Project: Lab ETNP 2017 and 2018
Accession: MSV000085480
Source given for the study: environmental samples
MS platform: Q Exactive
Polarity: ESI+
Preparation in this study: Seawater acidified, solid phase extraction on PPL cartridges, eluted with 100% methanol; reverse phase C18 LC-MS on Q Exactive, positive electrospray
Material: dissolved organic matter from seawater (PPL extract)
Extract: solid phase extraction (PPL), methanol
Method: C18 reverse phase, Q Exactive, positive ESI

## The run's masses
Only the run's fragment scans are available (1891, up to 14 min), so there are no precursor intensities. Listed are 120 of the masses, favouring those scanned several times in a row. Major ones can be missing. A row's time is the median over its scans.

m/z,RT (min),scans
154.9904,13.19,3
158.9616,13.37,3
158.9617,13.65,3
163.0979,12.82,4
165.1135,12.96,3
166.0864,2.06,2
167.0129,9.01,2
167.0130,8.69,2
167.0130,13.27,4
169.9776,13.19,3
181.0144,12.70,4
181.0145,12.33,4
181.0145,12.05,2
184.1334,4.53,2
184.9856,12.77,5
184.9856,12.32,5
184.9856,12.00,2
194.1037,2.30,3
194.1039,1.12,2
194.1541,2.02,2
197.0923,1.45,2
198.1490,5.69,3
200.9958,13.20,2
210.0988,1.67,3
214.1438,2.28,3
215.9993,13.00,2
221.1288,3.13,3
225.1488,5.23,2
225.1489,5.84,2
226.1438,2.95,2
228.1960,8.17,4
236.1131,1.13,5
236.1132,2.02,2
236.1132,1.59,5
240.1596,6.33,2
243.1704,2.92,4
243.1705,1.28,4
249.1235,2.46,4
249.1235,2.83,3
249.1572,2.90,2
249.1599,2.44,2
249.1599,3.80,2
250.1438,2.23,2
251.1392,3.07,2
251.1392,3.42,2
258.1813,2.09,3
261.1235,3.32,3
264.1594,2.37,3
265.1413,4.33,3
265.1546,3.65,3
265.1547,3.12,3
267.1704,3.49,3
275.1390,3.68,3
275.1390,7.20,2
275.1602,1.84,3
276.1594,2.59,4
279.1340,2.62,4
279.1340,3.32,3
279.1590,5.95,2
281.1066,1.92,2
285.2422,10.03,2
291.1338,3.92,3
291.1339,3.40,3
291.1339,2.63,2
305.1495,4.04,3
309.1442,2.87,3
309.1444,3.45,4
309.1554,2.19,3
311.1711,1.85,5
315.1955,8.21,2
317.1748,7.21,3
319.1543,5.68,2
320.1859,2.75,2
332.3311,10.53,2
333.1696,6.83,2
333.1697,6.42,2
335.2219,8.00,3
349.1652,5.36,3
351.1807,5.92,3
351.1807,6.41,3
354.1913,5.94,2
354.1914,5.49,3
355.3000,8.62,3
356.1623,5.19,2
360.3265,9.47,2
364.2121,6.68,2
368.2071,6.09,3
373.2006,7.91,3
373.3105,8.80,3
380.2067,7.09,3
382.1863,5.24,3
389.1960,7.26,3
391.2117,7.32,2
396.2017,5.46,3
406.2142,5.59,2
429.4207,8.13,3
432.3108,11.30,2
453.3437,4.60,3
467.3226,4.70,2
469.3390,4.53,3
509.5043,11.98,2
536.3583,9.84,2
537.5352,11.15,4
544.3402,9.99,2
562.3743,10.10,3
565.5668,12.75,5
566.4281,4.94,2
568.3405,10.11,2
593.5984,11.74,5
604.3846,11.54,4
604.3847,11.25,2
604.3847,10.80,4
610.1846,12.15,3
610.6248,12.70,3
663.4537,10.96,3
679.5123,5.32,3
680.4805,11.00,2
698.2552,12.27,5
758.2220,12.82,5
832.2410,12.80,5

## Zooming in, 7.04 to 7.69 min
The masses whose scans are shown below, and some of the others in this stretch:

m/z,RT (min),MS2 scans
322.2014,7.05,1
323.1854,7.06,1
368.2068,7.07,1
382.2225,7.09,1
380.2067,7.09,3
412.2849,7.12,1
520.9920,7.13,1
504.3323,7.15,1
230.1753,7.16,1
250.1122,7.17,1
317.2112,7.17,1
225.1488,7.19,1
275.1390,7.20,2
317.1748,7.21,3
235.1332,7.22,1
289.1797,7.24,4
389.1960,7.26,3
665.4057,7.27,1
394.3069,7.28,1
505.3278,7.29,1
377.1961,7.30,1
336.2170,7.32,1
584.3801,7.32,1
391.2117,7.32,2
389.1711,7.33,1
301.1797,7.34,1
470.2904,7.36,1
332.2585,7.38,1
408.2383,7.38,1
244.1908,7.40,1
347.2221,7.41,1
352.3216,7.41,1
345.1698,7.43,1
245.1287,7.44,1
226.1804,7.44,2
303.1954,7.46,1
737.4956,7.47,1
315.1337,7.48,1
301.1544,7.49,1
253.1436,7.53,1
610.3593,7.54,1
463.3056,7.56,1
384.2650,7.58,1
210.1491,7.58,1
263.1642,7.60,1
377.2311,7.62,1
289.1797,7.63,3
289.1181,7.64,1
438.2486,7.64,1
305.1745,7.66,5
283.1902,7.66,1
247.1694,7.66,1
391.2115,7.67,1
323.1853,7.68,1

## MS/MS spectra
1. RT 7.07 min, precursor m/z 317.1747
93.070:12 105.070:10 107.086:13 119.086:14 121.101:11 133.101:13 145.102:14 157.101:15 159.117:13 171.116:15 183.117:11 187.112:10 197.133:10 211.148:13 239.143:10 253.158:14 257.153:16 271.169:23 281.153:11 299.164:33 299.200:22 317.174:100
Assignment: Losses from the precursor: H2O to 299.164, CH2O2 to 271.169, C2H4O2 to 257.153, C6H10O4 to 171.116. Assigned product ions: 299.164 C19H23O3+, 271.169 C18H23O2+, 257.153 C17H21O2+. Ion C19H25O4+, likely [M+H]+ of C19H24O4; structure open. Confidence 0.73.

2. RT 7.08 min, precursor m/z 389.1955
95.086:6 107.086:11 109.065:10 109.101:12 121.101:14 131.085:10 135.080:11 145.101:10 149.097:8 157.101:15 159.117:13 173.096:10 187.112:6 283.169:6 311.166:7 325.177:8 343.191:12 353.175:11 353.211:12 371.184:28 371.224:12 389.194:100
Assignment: Peaks explained: 371.184 C22H27O5+, 353.175 C22H25O4+, 343.191 C21H27O4+, 159.117 C12H15+, 157.101 C12H13+, 109.101 C8H13+. Composition C22H29O6+; not identified further. Confidence 0.99.

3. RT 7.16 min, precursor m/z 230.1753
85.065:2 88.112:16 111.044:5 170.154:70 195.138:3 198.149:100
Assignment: Assigned ions: 198.149 C11H20NO2+, 170.154 C10H20NO+. Ion C12H24NO3+, likely [M+H]+ of C12H23NO3; structure open. Confidence 1.00.

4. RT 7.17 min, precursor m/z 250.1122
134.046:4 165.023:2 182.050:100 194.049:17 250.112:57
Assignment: Losses from the precursor: C4H8 to 194.049, C5H8 to 182.050. Peaks explained: 194.049 C7H8N5S+, 182.050 C6H8N5S+. Tentatively N-(3-methylbut-2-enyl)-2-methylsulfanyl-7H-purin-6-amine, CSc1nc(NCC=C(C)C)c2[nH]cnc2n1 (C11H15N5S, [M+H]+). Confidence 0.61.
Possible structures for C11H15N5S [M+H]+ (probability):
- N-(3-methylbut-2-enyl)-2-methylsulfanyl-7H-purin-6-amine, CSc1nc(NCC=C(C)C)c2[nH]cnc2n1 61%
- not listed 39%

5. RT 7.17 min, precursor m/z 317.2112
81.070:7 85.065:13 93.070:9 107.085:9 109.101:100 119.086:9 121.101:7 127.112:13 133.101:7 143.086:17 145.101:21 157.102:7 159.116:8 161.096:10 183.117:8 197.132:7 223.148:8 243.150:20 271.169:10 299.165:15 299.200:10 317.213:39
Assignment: Assigned ions: 145.101 C11H13+, 143.086 C11H11+, 109.101 C8H13+, 85.065 C5H9O+. Composition C20H29O3+; not identified further. Confidence 0.99.

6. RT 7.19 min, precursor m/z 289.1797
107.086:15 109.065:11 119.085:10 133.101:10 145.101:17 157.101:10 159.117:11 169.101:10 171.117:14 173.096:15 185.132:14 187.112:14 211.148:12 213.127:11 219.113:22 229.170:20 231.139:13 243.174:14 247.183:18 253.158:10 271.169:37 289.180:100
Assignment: Losses from the precursor: H2O to 271.169, 2 H2O to 253.158, CH2O2 to 243.174. Assigned product ions: 271.169 C18H23O2+, 243.174 C17H23O+, 185.132 C14H17+, 173.096 C12H13O+, 145.101 C11H13+, 107.086 C8H11+. Tentative composition C18H25O3+. Confidence 0.65.

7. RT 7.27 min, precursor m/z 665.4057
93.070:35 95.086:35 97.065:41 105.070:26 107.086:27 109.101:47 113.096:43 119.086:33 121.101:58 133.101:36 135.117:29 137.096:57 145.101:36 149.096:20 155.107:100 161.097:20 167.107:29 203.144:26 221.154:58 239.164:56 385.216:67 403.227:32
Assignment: Tentative composition C40H57O8+. Confidence 0.64.

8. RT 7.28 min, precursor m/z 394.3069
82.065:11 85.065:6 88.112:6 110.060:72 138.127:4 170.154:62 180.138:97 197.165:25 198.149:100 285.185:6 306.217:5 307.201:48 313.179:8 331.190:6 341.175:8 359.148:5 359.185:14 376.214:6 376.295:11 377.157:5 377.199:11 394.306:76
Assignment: Composition C22H40N3O3+; not identified further. Confidence 0.97.

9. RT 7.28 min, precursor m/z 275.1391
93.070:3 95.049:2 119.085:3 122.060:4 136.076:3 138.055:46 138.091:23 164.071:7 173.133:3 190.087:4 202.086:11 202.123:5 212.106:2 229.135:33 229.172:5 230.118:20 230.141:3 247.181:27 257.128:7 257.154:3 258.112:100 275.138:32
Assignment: Losses from the precursor: NH3 to 258.112, CH3NO to 230.118, CH2O2 to 229.135. Fragment formulas: 258.112 C15H16NO3+, 229.135 C14H17N2O+, 138.055 C7H8NO2+. Ion C15H19N2O3+, likely [M+H]+ of C15H18N2O3; structure open. Confidence 0.83.

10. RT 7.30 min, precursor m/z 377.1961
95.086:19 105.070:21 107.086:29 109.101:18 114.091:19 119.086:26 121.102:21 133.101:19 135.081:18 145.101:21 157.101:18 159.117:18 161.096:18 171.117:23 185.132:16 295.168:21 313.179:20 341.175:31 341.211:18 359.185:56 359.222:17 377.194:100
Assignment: Losses from the precursor: H2O to 359.185, 2 H2O to 341.175, CH2O2 + H2O to 313.179. Ion C21H29O6+, likely [M+H]+ of C21H28O6; structure open. Confidence 0.88. Class: Prenol lipids.

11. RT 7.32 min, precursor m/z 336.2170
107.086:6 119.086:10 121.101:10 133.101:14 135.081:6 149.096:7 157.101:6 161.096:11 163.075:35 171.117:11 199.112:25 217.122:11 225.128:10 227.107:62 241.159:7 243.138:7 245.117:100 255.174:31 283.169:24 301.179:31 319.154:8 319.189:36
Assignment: Losses from the precursor: NH3 to 319.189, H2O + NH3 to 301.179. Assigned ions: 319.189 C19H27O4+, 283.169 C19H23O2+, 255.174 C18H23O+, 163.075 C10H11O2+. Ion C19H30NO4+, likely [M+NH4]+ of C19H26O4; structure open.

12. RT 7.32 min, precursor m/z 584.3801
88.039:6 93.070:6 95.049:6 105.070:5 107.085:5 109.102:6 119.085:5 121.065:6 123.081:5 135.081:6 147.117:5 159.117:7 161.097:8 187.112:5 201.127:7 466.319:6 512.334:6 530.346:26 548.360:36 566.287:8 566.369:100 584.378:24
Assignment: Assigned product ions: 566.369 C31H52NO8+, 201.127 C14H17O+, 161.097 C11H13O+, 159.117 C12H15+, 109.102 C8H13+, 93.070 C7H9+. Composition C31H54NO9+; not identified further. Confidence 0.99.

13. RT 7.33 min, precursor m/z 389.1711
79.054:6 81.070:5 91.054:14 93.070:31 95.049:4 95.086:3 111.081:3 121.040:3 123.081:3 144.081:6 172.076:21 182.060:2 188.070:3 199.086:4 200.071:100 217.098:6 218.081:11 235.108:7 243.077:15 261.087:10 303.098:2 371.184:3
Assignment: Small ions: 144.081 C10H10N+, 93.070 C7H9+, 91.054 C7H7+, 81.070 C6H9+, 79.054 C6H7+. Ranked ion formulas (unconfirmed): C20H25N2O6+, score 0.77. Top candidate: [M+H]+ of C20H24N2O6.

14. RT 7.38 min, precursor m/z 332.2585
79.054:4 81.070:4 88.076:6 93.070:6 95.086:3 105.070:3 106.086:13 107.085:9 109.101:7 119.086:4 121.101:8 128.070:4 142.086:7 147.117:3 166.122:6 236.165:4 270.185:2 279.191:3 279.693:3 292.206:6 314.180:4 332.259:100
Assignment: Fragments: 107.085 C8H11+, 106.086 C4H12NO2+. Composition C21H34NO2+; not identified further. Confidence 0.99.

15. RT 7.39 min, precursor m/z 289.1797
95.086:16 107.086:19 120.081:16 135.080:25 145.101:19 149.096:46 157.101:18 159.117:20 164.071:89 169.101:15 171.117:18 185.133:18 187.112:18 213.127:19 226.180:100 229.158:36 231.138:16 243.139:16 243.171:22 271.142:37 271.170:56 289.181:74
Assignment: Losses from the precursor: H2O to 271.170, C2H4O2 to 229.158. Small ions: 159.117 C12H15+, 149.096 C10H13O+, 145.101 C11H13+, 135.080 C9H11O+, 107.086 C8H11+.

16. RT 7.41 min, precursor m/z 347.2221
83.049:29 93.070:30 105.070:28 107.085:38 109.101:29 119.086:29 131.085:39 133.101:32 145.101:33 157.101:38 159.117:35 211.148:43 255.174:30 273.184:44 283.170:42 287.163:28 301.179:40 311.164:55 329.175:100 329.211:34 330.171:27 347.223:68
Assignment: Losses from the precursor: H2O to 329.211, C2H6O to 301.179. Fragments: 301.179 C19H25O3+, 283.170 C19H23O2+, 273.184 C18H25O2+, 211.148 C16H19+, 157.101 C12H13+, 131.085 C10H11+. Ion C21H31O4+, likely [M+H]+ of C21H30O4; structure open. Confidence 0.77.

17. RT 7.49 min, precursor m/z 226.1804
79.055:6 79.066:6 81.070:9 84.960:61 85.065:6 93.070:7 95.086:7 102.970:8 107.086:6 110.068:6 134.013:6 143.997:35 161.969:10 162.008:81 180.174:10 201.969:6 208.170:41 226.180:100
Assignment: Losses from the precursor: H2O to 208.170, CH2O2 to 180.174. Fragments: 208.170 C13H22NO+, 180.174 C12H22N+. Tentative composition C13H24NO2+.

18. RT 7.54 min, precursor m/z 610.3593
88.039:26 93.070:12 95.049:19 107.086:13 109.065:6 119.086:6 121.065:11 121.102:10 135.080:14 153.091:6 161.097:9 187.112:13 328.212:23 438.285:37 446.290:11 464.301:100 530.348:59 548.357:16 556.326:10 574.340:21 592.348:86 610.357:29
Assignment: Fragments: 592.348 C32H50NO9+, 464.301 C26H42NO6+. Composition C32H52NO10+; not identified further. Confidence 0.96.

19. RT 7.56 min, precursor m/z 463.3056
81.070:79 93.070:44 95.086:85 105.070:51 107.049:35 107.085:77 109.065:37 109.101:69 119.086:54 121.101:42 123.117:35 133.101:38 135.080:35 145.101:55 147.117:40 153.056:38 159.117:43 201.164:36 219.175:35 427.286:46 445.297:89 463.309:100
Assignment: Small ions: 145.101 C11H13+, 109.101 C8H13+, 107.085 C8H11+, 95.086 C7H11+, 81.070 C6H9+.

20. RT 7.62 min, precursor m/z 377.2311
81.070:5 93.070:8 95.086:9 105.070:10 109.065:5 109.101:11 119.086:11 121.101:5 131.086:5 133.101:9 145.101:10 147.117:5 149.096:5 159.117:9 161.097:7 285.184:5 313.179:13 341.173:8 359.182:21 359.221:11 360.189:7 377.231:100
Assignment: Losses from the precursor: H2O to 359.221. Ion C20H34NaO5+, likely [M+Na]+ of C20H34O5; structure open. Another ion of the same compound would help confirm this. Confidence 0.71.

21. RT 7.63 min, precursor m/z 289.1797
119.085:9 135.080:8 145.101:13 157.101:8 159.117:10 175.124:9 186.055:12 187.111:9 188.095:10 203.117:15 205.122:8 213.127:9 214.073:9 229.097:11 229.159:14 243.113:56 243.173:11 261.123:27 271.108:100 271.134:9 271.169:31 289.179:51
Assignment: Losses from the precursor: H2O to 271.169, CH2O2 to 243.173, C2H4O2 to 229.159. Composition C18H25O3+; not identified further. This scan alone may not settle the call.

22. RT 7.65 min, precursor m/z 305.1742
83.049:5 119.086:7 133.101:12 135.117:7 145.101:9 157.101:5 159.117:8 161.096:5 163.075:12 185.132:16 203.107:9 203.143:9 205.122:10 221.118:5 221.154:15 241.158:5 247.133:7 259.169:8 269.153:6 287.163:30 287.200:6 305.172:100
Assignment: Losses from the precursor: H2O to 287.163, 2 H2O to 269.153, CH2O2 to 259.169, C6H10O4 to 159.117. Small ions: 159.117 C12H15+, 157.101 C12H13+, 145.101 C11H13+, 135.117 C10H15+, 119.086 C9H11+.

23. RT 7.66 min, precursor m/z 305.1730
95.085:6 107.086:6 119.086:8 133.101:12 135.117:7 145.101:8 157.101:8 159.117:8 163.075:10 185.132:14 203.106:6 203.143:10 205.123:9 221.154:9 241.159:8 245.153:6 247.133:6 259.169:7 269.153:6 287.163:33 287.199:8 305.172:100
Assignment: Composition C16H26NaO4+; not identified further. Another ion of the same compound would help confirm this. Confidence 0.98.

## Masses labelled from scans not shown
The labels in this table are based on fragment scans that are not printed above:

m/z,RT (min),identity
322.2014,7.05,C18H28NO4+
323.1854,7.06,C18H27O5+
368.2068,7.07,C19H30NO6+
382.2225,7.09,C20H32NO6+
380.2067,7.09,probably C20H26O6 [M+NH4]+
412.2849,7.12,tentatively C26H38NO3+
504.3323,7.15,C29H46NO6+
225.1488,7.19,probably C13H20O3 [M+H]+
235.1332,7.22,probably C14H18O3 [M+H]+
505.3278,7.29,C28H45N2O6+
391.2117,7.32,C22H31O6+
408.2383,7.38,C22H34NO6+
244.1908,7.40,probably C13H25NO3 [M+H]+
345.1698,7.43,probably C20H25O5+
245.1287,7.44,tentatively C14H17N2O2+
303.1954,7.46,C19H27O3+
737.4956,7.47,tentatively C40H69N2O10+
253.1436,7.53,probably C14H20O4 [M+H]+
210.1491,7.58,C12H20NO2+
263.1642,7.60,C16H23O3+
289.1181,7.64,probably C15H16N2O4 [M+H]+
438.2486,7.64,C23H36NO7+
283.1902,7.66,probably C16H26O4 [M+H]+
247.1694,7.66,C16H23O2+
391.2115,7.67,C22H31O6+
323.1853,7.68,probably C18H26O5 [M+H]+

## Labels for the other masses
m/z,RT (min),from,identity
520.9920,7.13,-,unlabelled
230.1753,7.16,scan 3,probably C12H23NO3 [M+H]+
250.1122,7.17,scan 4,"tentatively N-(3-methylbut-2-enyl)-2-methylsulfanyl-7H-purin-6-amine, C11H15N5S [M+H]+"
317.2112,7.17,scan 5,C20H29O3+
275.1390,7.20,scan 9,probably C15H18N2O3 [M+H]+
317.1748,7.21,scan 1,probably C19H24O4 [M+H]+
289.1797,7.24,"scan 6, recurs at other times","tentatively C18H25O3+ (perhaps background, or a peak's tail)"
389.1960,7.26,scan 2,C22H29O6+
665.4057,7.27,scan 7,tentatively C40H57O8+
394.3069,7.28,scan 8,C22H40N3O3+
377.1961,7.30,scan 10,probably C21H28O6 [M+H]+
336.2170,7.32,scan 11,probably C19H26O4 [M+NH4]+
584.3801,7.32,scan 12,C31H54NO9+
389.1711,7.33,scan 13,unlabelled
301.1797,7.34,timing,probably [M+H-H2O]+ of the molecule that gives 336.2170 (C19H26O4)
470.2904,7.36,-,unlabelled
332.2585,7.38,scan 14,C21H34NO2+
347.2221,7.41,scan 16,probably C21H30O4 [M+H]+
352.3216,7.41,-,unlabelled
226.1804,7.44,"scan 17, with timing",probably [M+H-H2O]+ of the molecule that gives 244.1908 (C13H25NO3)
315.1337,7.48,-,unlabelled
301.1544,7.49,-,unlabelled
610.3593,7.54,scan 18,C32H52NO10+
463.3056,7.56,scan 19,unlabelled
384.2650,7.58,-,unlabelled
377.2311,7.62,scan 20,probably C20H34O5 [M+Na]+
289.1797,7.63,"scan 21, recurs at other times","probably C18H25O3+ (perhaps background, or a peak's tail)"
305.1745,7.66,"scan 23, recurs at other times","probably C16H26NaO4+ (perhaps background, or a peak's tail)"

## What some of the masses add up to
- At 7.32 min, 2 masses probably come from one molecule, C19H26O4: 336.2170 [M+NH4]+ and 301.1797 [M+H-H2O]+.
- At 7.40 min, 2 masses probably come from one molecule, C13H25NO3: 244.1908 [M+H]+ and 226.1804 [M+H-H2O]+.